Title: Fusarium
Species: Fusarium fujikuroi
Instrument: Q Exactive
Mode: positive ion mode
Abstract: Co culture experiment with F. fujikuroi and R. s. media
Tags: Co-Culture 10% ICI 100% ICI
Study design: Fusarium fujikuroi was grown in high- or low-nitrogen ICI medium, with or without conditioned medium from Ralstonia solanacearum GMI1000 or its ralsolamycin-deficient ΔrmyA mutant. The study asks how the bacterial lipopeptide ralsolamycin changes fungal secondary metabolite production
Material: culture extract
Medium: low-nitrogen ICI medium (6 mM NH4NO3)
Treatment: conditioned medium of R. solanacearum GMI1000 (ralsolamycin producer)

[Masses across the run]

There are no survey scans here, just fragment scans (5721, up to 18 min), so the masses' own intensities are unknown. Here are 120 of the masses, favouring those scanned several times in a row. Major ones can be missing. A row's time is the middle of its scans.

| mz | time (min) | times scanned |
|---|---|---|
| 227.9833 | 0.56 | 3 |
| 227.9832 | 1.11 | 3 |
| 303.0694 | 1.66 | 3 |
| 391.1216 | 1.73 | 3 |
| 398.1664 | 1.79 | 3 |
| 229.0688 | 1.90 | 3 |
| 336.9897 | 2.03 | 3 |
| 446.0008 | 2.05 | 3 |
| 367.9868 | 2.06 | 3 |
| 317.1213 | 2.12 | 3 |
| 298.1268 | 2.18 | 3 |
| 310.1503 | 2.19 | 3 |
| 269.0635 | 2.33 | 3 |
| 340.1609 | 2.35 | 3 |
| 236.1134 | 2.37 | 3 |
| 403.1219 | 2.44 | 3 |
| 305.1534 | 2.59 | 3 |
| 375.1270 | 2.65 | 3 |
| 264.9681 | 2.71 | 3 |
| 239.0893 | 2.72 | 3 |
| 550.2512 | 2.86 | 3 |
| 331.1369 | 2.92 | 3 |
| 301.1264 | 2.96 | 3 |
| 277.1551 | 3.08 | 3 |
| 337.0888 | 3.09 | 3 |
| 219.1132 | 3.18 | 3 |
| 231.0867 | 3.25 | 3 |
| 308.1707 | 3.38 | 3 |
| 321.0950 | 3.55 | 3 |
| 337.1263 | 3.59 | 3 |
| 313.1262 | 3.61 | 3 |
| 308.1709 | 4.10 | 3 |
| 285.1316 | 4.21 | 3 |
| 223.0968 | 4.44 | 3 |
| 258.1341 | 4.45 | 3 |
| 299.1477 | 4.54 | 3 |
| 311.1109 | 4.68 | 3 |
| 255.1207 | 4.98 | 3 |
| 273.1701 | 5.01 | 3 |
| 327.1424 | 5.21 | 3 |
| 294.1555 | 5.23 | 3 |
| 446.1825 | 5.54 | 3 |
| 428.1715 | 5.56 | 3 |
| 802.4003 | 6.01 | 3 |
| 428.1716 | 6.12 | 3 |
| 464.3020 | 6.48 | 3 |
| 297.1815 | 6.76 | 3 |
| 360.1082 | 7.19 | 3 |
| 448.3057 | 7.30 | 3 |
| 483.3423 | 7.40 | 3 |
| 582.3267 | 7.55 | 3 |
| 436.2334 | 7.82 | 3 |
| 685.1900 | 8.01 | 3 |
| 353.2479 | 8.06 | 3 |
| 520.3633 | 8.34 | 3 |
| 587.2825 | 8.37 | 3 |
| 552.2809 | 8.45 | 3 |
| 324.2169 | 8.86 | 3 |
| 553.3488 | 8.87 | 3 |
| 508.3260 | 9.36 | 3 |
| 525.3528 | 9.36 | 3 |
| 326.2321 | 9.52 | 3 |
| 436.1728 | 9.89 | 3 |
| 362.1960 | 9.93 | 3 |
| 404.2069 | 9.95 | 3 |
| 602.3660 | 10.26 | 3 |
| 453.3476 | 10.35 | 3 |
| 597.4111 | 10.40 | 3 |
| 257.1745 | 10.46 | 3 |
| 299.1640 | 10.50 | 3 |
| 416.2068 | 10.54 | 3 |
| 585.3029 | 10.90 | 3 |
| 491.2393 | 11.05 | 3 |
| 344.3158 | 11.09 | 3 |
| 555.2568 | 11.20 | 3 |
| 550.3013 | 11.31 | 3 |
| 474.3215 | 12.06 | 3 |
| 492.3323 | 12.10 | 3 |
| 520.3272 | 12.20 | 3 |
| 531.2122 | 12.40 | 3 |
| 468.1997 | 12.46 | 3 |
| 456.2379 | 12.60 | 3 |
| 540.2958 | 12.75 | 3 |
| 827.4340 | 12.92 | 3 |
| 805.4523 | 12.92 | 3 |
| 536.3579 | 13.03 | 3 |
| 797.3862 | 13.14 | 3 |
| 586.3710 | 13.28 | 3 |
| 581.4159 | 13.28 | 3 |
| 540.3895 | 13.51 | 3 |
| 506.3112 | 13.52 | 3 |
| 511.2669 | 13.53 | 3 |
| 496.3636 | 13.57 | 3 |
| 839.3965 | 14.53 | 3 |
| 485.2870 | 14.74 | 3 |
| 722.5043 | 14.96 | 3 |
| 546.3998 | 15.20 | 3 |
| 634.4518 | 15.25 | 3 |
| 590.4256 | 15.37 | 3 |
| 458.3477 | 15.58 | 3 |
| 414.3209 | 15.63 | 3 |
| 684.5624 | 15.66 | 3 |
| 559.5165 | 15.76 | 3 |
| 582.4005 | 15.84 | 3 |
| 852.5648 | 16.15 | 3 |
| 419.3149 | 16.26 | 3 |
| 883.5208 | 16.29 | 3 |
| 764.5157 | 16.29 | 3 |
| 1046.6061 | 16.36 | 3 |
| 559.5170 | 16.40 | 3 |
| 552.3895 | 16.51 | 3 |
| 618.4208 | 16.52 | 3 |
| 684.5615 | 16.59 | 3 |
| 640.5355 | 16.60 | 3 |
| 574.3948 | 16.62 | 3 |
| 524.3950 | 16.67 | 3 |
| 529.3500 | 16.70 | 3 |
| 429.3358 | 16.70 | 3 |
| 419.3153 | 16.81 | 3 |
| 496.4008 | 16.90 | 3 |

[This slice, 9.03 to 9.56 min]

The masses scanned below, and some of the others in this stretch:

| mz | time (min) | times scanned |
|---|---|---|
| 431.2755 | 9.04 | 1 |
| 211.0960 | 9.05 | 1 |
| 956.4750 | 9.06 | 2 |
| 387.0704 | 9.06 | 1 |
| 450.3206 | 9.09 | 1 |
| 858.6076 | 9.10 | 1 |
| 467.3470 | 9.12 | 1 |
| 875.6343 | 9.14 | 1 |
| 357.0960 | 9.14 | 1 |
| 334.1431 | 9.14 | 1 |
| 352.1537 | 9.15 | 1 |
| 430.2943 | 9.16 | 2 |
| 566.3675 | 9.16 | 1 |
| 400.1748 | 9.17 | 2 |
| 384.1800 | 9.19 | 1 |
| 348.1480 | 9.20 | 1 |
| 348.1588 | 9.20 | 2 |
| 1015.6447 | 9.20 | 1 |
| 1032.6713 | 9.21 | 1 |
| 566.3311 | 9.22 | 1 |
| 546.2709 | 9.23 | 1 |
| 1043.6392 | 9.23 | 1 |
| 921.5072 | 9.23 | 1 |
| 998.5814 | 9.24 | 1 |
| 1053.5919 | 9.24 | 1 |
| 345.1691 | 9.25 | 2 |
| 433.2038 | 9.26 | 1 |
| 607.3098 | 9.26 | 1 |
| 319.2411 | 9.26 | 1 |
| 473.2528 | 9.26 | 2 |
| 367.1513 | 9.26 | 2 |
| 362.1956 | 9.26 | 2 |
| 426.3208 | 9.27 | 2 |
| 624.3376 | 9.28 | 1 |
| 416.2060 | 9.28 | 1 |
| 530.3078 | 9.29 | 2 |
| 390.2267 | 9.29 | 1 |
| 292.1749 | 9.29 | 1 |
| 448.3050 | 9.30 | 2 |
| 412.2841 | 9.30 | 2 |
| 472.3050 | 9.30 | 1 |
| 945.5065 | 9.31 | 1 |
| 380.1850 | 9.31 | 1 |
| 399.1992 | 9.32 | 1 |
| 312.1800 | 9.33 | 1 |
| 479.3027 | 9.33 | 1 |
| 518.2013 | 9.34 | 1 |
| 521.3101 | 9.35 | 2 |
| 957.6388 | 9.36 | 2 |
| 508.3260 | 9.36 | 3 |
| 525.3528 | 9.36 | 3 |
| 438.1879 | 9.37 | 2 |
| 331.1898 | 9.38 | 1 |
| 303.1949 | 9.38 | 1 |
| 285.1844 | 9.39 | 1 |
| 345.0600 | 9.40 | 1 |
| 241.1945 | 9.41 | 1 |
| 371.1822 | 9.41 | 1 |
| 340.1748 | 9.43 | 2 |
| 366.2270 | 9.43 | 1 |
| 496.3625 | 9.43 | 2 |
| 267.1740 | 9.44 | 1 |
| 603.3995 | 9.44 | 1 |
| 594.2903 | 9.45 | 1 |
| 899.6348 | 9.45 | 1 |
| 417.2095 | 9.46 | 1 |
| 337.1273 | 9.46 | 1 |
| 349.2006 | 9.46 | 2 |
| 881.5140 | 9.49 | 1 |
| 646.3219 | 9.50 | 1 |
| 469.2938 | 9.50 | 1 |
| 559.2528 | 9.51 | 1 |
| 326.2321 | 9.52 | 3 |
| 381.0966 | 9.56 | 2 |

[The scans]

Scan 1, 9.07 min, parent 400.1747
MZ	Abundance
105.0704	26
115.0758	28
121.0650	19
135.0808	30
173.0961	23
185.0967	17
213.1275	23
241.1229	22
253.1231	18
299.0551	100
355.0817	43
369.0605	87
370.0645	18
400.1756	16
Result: Ion formula C22H26NO6+; adduct and structure open. Confidence 0.92.
Fragment ions: 105.0704 = C8H9+; 115.0758 = C6H11O2+; 121.0650 = C8H9O+; 135.0808 = C9H11O+; 173.0961 = C12H13O+; 185.0967 = C13H13O+; 213.1275 = C15H17O+ loss of C7H9NO5; 241.1229 = C16H17O2+ loss of C6H9NO4; 253.1231 = C17H17O2+ loss of C5H9NO4; 299.0551 = C16H11O6+ loss of C6H15N; 400.1756 = precursor

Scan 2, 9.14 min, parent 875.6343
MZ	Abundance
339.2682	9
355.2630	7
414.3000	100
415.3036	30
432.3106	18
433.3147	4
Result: Ion formula C50H87N2O10+; adduct and structure open. Another ion of the same compound would help confirm this. Confidence 0.92.
Fragment ions: 339.2682 = C24H35O+; 355.2630 = C24H35O2+; 414.3000 = C26H40NO3+; 432.3106 = C26H42NO4+

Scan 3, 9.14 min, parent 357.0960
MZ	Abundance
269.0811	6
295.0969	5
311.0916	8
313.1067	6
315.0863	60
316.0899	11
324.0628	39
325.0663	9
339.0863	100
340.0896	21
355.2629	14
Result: Ion C19H17O7+, likely [M+H]+ of C19H16O7; structure open. Confidence 0.95.
Fragment ions: 269.0811 = C16H13O4+ loss of C3H4O3; 295.0969 = C18H15O4+ loss of CH2O3; 311.0916 = C18H15O5+ loss of CH2O2; 313.1067 = C18H17O5+ loss of CO2; 315.0863 = C17H15O6+ loss of C2H2O; 324.0628 = C18H12O6+•; 339.0863 = C19H15O6+ loss of H2O

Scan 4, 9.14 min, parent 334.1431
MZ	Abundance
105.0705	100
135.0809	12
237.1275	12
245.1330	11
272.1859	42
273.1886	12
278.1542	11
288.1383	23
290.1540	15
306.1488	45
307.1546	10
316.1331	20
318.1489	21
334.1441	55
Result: Ion formula C21H20NO3+; adduct and structure open. Confidence 0.93.
Fragment ions: 105.0705 = C8H9+; 135.0809 = C9H11O+ loss of C12H9NO2; 237.1275 = C17H17O+ loss of C4H3NO2; 245.1330 = C19H17+ loss of C2H3NO3; 278.1542 = C19H20NO+ loss of C2O2; 288.1383 = C20H18NO+ loss of CH2O2; 290.1540 = C20H20NO+ loss of CO2; 306.1488 = C20H20NO2+ loss of CO; 316.1331 = C21H18NO2+ loss of H2O; 334.1441 = precursor

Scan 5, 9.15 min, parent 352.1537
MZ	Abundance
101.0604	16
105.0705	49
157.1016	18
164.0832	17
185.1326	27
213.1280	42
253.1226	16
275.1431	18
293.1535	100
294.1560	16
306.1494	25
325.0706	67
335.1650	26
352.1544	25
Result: Ion formula C21H22NO4+; adduct and structure open. Confidence 0.97.
Fragment ions: 101.0604 = C5H9O2+; 105.0705 = C8H9+; 157.1016 = C12H13+ loss of C9H9NO4; 164.0832 = C10H12O2+•; 185.1326 = C14H17+ loss of C7H5NO4; 213.1280 = C15H17O+ loss of C6H5NO3; 253.1226 = C17H17O2+ loss of C4H5NO2; 275.1431 = C20H19O+ loss of CH3NO3; 293.1535 = C20H21O2+ loss of CHNO2; 306.1494 = C20H20NO2+ loss of CH2O2; 352.1544 = precursor

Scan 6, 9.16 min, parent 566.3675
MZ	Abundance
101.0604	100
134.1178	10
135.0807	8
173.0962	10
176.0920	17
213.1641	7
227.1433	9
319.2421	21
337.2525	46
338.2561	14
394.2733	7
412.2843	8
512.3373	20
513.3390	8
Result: Ion C31H52NO8+, likely [M+H]+ of C31H51NO8; structure open. Confidence 0.94. Likely class: Steroids and steroid derivatives.
Fragment ions: 101.0604 = C5H9O2+; 134.1178 = C6H16NO2+; 135.0807 = C9H11O+; 173.0962 = C12H13O+; 176.0920 = C7H14NO4+; 213.1641 = C16H21+; 227.1433 = C16H19O+; 512.3373 = C31H46NO5+ loss of 3 H2O

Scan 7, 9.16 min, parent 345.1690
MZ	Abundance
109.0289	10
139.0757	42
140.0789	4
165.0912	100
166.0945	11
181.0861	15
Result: Ion formula C20H25O5+; adduct and structure open. Confidence 1.00.
Fragment ions: 109.0289 = C6H5O2+; 139.0757 = C8H11O2+; 165.0912 = C10H13O2+ loss of C10H12O3; 181.0861 = C10H13O3+ loss of C10H12O2

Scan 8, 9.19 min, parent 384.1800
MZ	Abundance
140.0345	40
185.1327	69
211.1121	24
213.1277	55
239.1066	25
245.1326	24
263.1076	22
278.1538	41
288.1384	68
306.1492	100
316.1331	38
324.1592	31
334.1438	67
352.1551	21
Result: Ion formula C22H26NO5+; adduct and structure open. Confidence 0.97.
Fragment ions: 140.0345 = C6H6NO3+; 185.1327 = C14H17+ loss of C8H9NO5; 211.1121 = C15H15O+ loss of C7H11NO4; 213.1277 = C15H17O+ loss of C7H9NO4; 239.1066 = C16H15O2+ loss of C6H11NO3; 245.1326 = C19H17+ loss of C3H9NO5; 263.1076 = C18H15O2+ loss of C4H11NO3; 278.1538 = C19H20NO+ loss of C3H6O4; 288.1384 = C20H18NO+; 306.1492 = C20H20NO2+ loss of C2H6O3; 316.1331 = C21H18NO2+; 324.1592 = C20H22NO3+ loss of C2H4O2; 334.1438 = C21H20NO3+; 352.1551 = C21H22NO4+ loss of CH4O

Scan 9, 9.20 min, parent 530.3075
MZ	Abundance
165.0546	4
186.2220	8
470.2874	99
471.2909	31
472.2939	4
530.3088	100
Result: Ion C28H45NNaO7+, likely [M+Na]+ of C28H45NO7; structure open. Confidence 0.98. Likely class: Steroids and steroid derivatives.
Fragment ions: 165.0546 = C9H9O3+; 186.2220 = C12H28N+; 470.2874 = C26H41NNaO5+ loss of C2H4O2; 530.3088 = precursor

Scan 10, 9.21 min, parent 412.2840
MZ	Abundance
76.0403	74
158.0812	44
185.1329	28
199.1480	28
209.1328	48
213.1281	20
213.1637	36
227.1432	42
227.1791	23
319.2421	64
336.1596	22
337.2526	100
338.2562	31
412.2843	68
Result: Ion formula C26H38NO3+; adduct and structure open. Confidence 0.99. Likely class: Steroids and steroid derivatives. May be an in-source fragment.
Fragment ions: 76.0403 = C2H6NO2+; 158.0812 = C7H12NO3+; 185.1329 = C14H17+; 199.1480 = C15H19+; 209.1328 = C16H17+; 213.1281 = C15H17O+ loss of C11H21NO2; 213.1637 = C16H21+ loss of C10H17NO3; 227.1432 = C16H19O+ loss of C10H19NO2; 227.1791 = C17H23+ loss of C9H15NO3; 319.2421 = C24H31+ loss of C2H7NO3; 337.2526 = C24H33O+ loss of C2H5NO2; 412.2843 = precursor

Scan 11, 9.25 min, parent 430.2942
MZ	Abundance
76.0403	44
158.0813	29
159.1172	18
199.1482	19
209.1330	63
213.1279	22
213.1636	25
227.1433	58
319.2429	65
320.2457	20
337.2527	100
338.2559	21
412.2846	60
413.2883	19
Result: Ion formula C26H40NO4+; adduct and structure open. Confidence 1.00. Likely class: Steroids and steroid derivatives.
Fragment ions: 76.0403 = C2H6NO2+; 158.0813 = C7H12NO3+; 159.1172 = C12H15+; 199.1482 = C15H19+; 209.1330 = C16H17+; 213.1279 = C15H17O+; 213.1636 = C16H21+; 227.1433 = C16H19O+; 319.2429 = C24H31+; 337.2527 = C24H33O+ loss of C2H7NO3; 412.2846 = C26H38NO3+ loss of H2O

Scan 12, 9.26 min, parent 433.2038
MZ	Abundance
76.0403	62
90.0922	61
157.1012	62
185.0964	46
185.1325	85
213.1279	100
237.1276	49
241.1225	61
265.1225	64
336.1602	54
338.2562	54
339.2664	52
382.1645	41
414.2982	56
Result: Low-mass fragments fit 157.1012 C12H13+, 90.0922 C4H12NO+, 76.0403 C2H6NO2+.

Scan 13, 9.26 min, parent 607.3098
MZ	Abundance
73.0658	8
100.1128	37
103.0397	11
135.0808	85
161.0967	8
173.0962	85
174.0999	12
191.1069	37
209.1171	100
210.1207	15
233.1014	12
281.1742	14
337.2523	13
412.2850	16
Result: Tentative composition C32H47O11+. Another ion of the same compound would help confirm this. Confidence 0.88.
Fragment ions: 73.0658 = C4H9O+; 103.0397 = C4H7O3+; 135.0808 = C9H11O+; 161.0967 = C11H13O+; 173.0962 = C12H13O+; 191.1069 = C12H15O2+; 209.1171 = C12H17O3+; 281.1742 = C16H25O4+; 337.2523 = C24H33O+; 412.2850 = C23H40O6+•

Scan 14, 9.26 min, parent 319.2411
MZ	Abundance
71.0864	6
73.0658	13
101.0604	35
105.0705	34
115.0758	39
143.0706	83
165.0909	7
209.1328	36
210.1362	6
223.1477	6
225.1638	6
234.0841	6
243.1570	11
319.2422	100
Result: Tentative composition C24H31+. This spectrum alone may not be enough to confirm it. Some main peaks are unassigned, so the spectrum may be mixed.

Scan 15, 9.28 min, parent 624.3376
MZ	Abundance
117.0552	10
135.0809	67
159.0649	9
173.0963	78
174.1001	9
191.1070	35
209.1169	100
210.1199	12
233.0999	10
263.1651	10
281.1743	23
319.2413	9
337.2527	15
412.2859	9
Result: Ion C32H50NO11+, likely [M+NH4]+ of C32H46O11; structure open. Confidence 0.95. Likely class: Benzene and substituted derivatives.
Fragment ions: 117.0552 = C5H9O3+; 135.0809 = C9H11O+; 159.0649 = C7H11O4+; 173.0963 = C12H13O+; 191.1070 = C12H15O2+; 209.1169 = C12H17O3+; 263.1651 = C16H23O3+; 281.1743 = C16H25O4+; 319.2413 = C24H31+; 337.2527 = C24H33O+; 412.2859 = C26H38NO3+

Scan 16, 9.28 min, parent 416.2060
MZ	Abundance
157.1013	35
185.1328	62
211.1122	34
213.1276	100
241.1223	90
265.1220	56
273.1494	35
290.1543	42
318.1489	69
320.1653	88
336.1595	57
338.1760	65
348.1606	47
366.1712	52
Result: Tentatively CC=C(C=C(C)C=C(C)C=CC=C(C)C(=O)C1C(=O)NC2(O)CCOC12)C(=O)OC or a related isomer (C23H29NO6, [M+H]+). Confidence 0.51.
Fragment ions: 157.1013 = C12H13+; 185.1328 = C14H17+; 211.1122 = C15H15O+; 213.1276 = C15H17O+; 241.1223 = C16H17O2+ loss of C7H13NO4; 265.1220 = C18H17O2+ loss of C5H13NO4; 273.1494 = C17H21O3+ loss of C6H9NO3; 290.1543 = C20H20NO+; 318.1489 = C21H20NO2+; 320.1653 = C21H22NO2+; 336.1595 = C21H22NO3+; 338.1760 = C21H24NO3+ loss of C2H6O3; 348.1606 = C22H22NO3+; 366.1712 = C22H24NO4+
Structure candidates for C23H29NO6 [M+H]+, most likely first: CC=C(C=C(C)C=C(C)C=CC=C(C)C(=O)C1C(=O)NC2(O)CCOC12)C(=O)OC 20%; none of these 80%

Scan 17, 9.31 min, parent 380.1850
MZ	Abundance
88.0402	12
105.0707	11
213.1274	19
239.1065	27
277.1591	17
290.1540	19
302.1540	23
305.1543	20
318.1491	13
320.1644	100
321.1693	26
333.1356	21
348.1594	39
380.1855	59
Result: Appears at about the same time as scan 16, and the two masses fit one molecule, C23H29NO6, as [M+H]+ there and [M+H-2H2O]+ here. The ion is then C23H26NO4+.
Fragment ions: 88.0402 = C3H6NO2+; 105.0707 = C8H9+; 213.1274 = C15H17O+ loss of C8H9NO3; 239.1065 = C16H15O2+ loss of C7H11NO2; 277.1591 = C20H21O+ loss of C3H5NO3; 290.1540 = C20H20NO+ loss of C3H6O3; 302.1540 = C21H20NO+ loss of C2H6O3; 305.1543 = C21H21O2+ loss of C2H5NO2; 318.1491 = C21H20NO2+ loss of C2H6O2; 320.1644 = C21H22NO2+ loss of C2H4O2; 333.1356 = C21H19NO3+•; 348.1594 = C22H22NO3+ loss of CH4O; 380.1855 = precursor

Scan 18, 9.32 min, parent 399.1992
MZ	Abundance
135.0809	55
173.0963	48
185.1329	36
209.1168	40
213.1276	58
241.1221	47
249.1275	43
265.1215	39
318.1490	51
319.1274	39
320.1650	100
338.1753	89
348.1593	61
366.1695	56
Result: Low-mass fragments fit 135.0809 C9H11O+.

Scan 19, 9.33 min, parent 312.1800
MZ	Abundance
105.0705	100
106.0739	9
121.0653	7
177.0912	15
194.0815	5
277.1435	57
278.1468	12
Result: Ion C16H26NO5+, likely [M+NH4]+ of C16H22O5; structure open. Confidence 0.97.
Fragment ions: 105.0705 = C8H9+; 121.0653 = C8H9O+ loss of C8H17NO4; 177.0912 = C11H13O2+ loss of C5H13NO3; 194.0815 = C10H12NO3+ loss of C6H14O2; 277.1435 = C16H21O4+ loss of H2O + NH3

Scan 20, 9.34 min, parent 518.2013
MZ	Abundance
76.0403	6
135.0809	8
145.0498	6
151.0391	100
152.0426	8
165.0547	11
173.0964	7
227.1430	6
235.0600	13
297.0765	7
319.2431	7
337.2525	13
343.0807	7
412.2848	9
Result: Low-mass fragments fit 135.0809 C9H11O+, 76.0403 C2H6NO2+.

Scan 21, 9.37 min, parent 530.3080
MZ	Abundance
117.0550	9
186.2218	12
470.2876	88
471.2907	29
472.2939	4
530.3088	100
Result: Ion C28H45NNaO7+, likely [M+Na]+ of C28H45NO7; structure open. Confidence 0.96. Likely class: Steroids and steroid derivatives.
Fragment ions: 117.0550 = C5H9O3+; 186.2218 = C12H28N+; 470.2876 = C26H41NNaO5+ loss of C2H4O2; 530.3088 = precursor

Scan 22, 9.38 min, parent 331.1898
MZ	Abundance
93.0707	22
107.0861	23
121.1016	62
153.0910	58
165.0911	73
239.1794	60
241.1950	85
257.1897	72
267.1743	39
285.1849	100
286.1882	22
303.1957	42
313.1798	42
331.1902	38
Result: Ion formula C20H27O4+; adduct and structure open. Confidence 1.00.
Fragment ions: 93.0707 = C7H9+; 107.0861 = C8H11+; 121.1016 = C9H13+; 153.0910 = C9H13O2+ loss of C11H14O2; 165.0911 = C10H13O2+ loss of C10H14O2; 239.1794 = C18H23+ loss of C2H4O4; 241.1950 = C18H25+ loss of C2H2O4; 257.1897 = C18H25O+ loss of C2H2O3; 267.1743 = C19H23O+ loss of CH2O2 + H2O; 285.1849 = C19H25O2+ loss of CH2O2; 303.1957 = C19H27O3+ loss of CO; 313.1798 = C20H25O3+ loss of H2O; 331.1902 = precursor

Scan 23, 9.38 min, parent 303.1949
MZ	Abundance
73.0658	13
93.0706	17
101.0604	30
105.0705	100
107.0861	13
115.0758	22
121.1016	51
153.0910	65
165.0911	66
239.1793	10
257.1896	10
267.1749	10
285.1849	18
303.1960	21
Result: Ion formula C19H27O3+; adduct and structure open. Confidence 1.00.
Fragment ions: 73.0658 = C4H9O+; 93.0706 = C7H9+; 101.0604 = C5H9O2+; 105.0705 = C8H9+ loss of C11H18O3; 107.0861 = C8H11+ loss of C11H16O3; 115.0758 = C6H11O2+ loss of C13H16O; 121.1016 = C9H13+ loss of C10H14O3; 153.0910 = C9H13O2+ loss of C10H14O; 165.0911 = C10H13O2+ loss of C9H14O; 239.1793 = C18H23+ loss of CH2O2 + H2O; 257.1896 = C18H25O+ loss of CH2O2; 267.1749 = C19H23O+ loss of 2 H2O; 285.1849 = C19H25O2+ loss of H2O; 303.1960 = precursor

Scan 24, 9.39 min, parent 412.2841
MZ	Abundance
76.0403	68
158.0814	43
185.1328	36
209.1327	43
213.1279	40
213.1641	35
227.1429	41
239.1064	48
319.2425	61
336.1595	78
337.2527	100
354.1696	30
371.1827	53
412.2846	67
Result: Ion formula C26H38NO3+; adduct and structure open. Another ion of the same compound would help confirm this. Confidence 0.91.
Fragment ions: 76.0403 = C2H6NO2+; 158.0814 = C7H12NO3+; 185.1328 = C14H17+; 209.1327 = C16H17+; 213.1279 = C15H17O+ loss of C11H21NO2; 213.1641 = C16H21+ loss of C10H17NO3; 227.1429 = C16H19O+ loss of C10H19NO2; 239.1064 = C16H15O2+ loss of C10H23NO; 319.2425 = C24H31+ loss of C2H7NO3; 337.2527 = C24H33O+ loss of C2H5NO2; 412.2846 = precursor

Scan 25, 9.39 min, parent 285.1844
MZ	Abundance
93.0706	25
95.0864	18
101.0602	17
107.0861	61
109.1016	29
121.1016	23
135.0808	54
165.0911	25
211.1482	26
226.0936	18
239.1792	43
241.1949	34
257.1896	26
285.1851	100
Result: Ion formula C19H25O2+; adduct and structure open. Confidence 1.00.
Fragment ions: 93.0706 = C7H9+ loss of C12H16O2; 95.0864 = C7H11+ loss of C12H14O2; 101.0602 = C5H9O2+ loss of C14H16; 107.0861 = C8H11+ loss of C11H14O2; 109.1016 = C8H13+ loss of C11H12O2; 121.1016 = C9H13+ loss of C10H12O2; 135.0808 = C9H11O+ loss of C10H14O; 165.0911 = C10H13O2+ loss of C9H12; 211.1482 = C16H19+ loss of C3H6O2; 239.1792 = C18H23+ loss of CH2O2; 241.1949 = C18H25+ loss of CO2; 257.1896 = C18H25O+ loss of CO; 285.1851 = precursor

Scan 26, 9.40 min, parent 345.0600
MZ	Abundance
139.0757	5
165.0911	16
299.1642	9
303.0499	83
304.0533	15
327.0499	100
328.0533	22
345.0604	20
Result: Ion formula C17H13O8+; adduct and structure open. Confidence 0.99.
Fragment ions: 303.0499 = C15H11O7+ loss of C2H2O; 327.0499 = C17H11O7+ loss of H2O; 345.0604 = precursor

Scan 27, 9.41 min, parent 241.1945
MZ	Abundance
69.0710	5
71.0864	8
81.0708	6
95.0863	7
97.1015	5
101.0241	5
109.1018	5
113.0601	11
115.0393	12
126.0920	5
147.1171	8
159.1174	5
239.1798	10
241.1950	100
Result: Low-mass fragments fit 159.1174 C12H15+, 147.1171 C11H15+, 109.1018 C8H13+, 97.1015 C7H13+, 95.0863 C7H11+, 81.0708 C6H9+, 71.0864 C5H11+.

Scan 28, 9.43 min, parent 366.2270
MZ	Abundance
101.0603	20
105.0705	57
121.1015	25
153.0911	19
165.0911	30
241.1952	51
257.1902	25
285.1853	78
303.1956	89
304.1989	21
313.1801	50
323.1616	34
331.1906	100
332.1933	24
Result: Ion C20H32NO5+, likely [M+NH4]+ of C20H28O5; structure open. Confidence 0.99.
Fragment ions: 101.0603 = C5H9O2+; 105.0705 = C8H9+; 121.1015 = C9H13+; 153.0911 = C9H13O2+; 165.0911 = C10H13O2+; 241.1952 = C18H25+ loss of C2H7NO5; 257.1902 = C18H25O+ loss of C2H7NO4; 285.1853 = C19H25O2+; 303.1956 = C19H27O3+ loss of CH5NO2; 313.1801 = C20H25O3+ loss of 2 H2O + NH3; 331.1906 = C20H27O4+ loss of H2O + NH3

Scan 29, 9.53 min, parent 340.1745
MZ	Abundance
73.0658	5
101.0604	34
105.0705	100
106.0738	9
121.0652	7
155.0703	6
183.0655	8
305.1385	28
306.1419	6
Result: Ion C17H26NO6+, likely [M+NH4]+ of C17H22O6; structure open. Confidence 0.99.
Fragment ions: 73.0658 = C4H9O+; 101.0604 = C5H9O2+; 105.0705 = C8H9+; 121.0652 = C8H9O+; 155.0703 = C8H11O3+ loss of C9H15NO3; 183.0655 = C9H11O4+ loss of C8H15NO2; 305.1385 = C17H21O5+ loss of H2O + NH3

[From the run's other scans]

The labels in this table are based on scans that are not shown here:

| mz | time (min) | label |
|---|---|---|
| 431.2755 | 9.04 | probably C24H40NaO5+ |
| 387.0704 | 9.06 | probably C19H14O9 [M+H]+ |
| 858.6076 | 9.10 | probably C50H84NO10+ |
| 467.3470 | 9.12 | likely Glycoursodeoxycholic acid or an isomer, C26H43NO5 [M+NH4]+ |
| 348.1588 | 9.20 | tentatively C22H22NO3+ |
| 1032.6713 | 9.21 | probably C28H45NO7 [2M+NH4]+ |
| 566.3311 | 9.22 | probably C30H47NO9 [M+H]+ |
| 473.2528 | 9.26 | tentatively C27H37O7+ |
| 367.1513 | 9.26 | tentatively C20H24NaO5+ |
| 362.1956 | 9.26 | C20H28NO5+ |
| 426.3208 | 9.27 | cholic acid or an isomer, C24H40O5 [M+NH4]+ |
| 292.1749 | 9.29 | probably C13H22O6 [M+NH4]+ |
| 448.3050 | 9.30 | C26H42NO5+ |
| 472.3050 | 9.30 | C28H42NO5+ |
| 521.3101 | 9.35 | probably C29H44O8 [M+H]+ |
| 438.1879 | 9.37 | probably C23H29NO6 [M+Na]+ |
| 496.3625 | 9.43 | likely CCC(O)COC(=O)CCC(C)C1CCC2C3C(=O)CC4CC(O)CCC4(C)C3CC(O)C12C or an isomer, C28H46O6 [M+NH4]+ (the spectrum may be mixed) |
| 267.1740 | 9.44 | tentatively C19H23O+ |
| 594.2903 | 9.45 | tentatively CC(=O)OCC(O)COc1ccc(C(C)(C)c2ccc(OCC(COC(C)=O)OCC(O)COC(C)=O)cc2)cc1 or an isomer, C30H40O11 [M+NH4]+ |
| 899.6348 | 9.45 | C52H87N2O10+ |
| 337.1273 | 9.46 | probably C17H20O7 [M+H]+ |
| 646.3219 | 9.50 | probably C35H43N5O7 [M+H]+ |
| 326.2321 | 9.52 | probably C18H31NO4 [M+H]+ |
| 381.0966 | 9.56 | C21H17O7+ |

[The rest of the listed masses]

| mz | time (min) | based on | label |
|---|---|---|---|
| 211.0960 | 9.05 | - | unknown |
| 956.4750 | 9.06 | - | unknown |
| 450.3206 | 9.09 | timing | probably [M+H]+ of the molecule that gives 467.3470 (likely Glycoursodeoxycholic acid or an isomer) |
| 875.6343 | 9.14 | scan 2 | probably C50H87N2O10+ |
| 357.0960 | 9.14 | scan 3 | probably C19H16O7 [M+H]+ |
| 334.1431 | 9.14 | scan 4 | C21H20NO3+ |
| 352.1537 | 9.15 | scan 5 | C21H22NO4+ |
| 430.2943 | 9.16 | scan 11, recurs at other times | C26H40NO4+ (perhaps background, or a peak's tail) |
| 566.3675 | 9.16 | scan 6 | probably C31H51NO8 [M+H]+ |
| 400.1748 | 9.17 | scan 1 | C22H26NO6+ |
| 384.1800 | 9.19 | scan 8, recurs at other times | C22H26NO5+ (perhaps background, or a peak's tail) |
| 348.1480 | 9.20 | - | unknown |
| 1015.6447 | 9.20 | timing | probably [2M+H]+ of the molecule that gives 1032.6713 (C28H45NO7) |
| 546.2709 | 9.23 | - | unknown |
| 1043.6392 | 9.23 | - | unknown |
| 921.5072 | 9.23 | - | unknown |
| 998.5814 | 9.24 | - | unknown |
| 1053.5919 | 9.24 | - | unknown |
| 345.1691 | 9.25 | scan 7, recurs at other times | C20H25O5+ (perhaps background, or a peak's tail) |
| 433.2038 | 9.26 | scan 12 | unknown |
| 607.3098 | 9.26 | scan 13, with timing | probably [M+H]+ of the molecule that gives 624.3376 (C32H46O11) |
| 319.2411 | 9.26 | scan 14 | tentatively C24H31+ (the spectrum may be mixed) |
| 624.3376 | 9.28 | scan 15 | probably C32H46O11 [M+NH4]+ |
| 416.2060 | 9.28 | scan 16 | tentatively CC=C(C=C(C)C=C(C)C=CC=C(C)C(=O)C1C(=O)NC2(O)CCOC12)C(=O)OC or an isomer, C23H29NO6 [M+H]+ |
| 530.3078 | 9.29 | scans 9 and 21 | probably C28H45NO7 [M+Na]+ |
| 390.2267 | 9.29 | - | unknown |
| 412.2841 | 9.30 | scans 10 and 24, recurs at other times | C26H38NO3+ (perhaps background, or a peak's tail) |
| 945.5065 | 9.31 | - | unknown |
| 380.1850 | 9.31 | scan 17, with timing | probably [M+H-2H2O]+ of the molecule that gives 416.2060 (C23H29NO6) |
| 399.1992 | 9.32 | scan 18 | unknown |
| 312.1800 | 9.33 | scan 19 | probably C16H22O5 [M+NH4]+ |
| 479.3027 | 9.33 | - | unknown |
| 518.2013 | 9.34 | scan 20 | unknown |
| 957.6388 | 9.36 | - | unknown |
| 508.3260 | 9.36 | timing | probably [M+H]+ of the molecule that gives 530.3078 (C28H45NO7) |
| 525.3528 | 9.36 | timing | probably [M+NH4]+ of the molecule that gives 530.3078 (C28H45NO7) |
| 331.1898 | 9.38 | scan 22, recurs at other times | C20H27O4+ (perhaps background, or a peak's tail) |
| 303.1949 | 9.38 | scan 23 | C19H27O3+ |
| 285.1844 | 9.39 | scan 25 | C19H25O2+ |
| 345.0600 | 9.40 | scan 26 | C17H13O8+ |
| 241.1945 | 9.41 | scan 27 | unknown |
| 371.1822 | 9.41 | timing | probably [M+Na]+ of the molecule that gives 366.2270 (C20H28O5) |
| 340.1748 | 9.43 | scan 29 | probably C17H22O6 [M+NH4]+ |
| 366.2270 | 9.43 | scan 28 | probably C20H28O5 [M+NH4]+ |
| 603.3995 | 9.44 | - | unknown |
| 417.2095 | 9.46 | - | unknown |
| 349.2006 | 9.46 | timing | probably [M+H]+ of the molecule that gives 366.2270 (C20H28O5) |
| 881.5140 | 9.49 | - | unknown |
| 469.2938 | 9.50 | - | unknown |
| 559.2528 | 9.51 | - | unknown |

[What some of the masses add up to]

- At 9.12 min, 2 masses probably come from one molecule, likely Glycoursodeoxycholic acid or an isomer (C26H43NO5): 467.3470 [M+NH4]+ and 450.3206 [M+H]+.
- At 9.21 min, 2 masses probably come from one molecule, C28H45NO7: 1032.6713 [2M+NH4]+ and 1015.6447 [2M+H]+.
- At 9.28 min, 2 masses probably come from one molecule, C32H46O11: 624.3376 [M+NH4]+ and 607.3098 [M+H]+.
- At 9.28 min, 2 masses probably come from one molecule, tentatively CC=C(C=C(C)C=C(C)C=CC=C(C)C(=O)C1C(=O)NC2(O)CCOC12)C(=O)OC or an isomer (C23H29NO6): 416.2060 [M+H]+ and 380.1850 [M+H-2H2O]+.
- At 9.29 min, 3 masses probably come from one molecule, C28H45NO7: 530.3078 [M+Na]+, 508.3260 [M+H]+ and 525.3528 [M+NH4]+.
- At 9.43 min, 3 masses probably come from one molecule, C20H28O5: 366.2270 [M+NH4]+, 349.2006 [M+H]+ and 371.1822 [M+Na]+.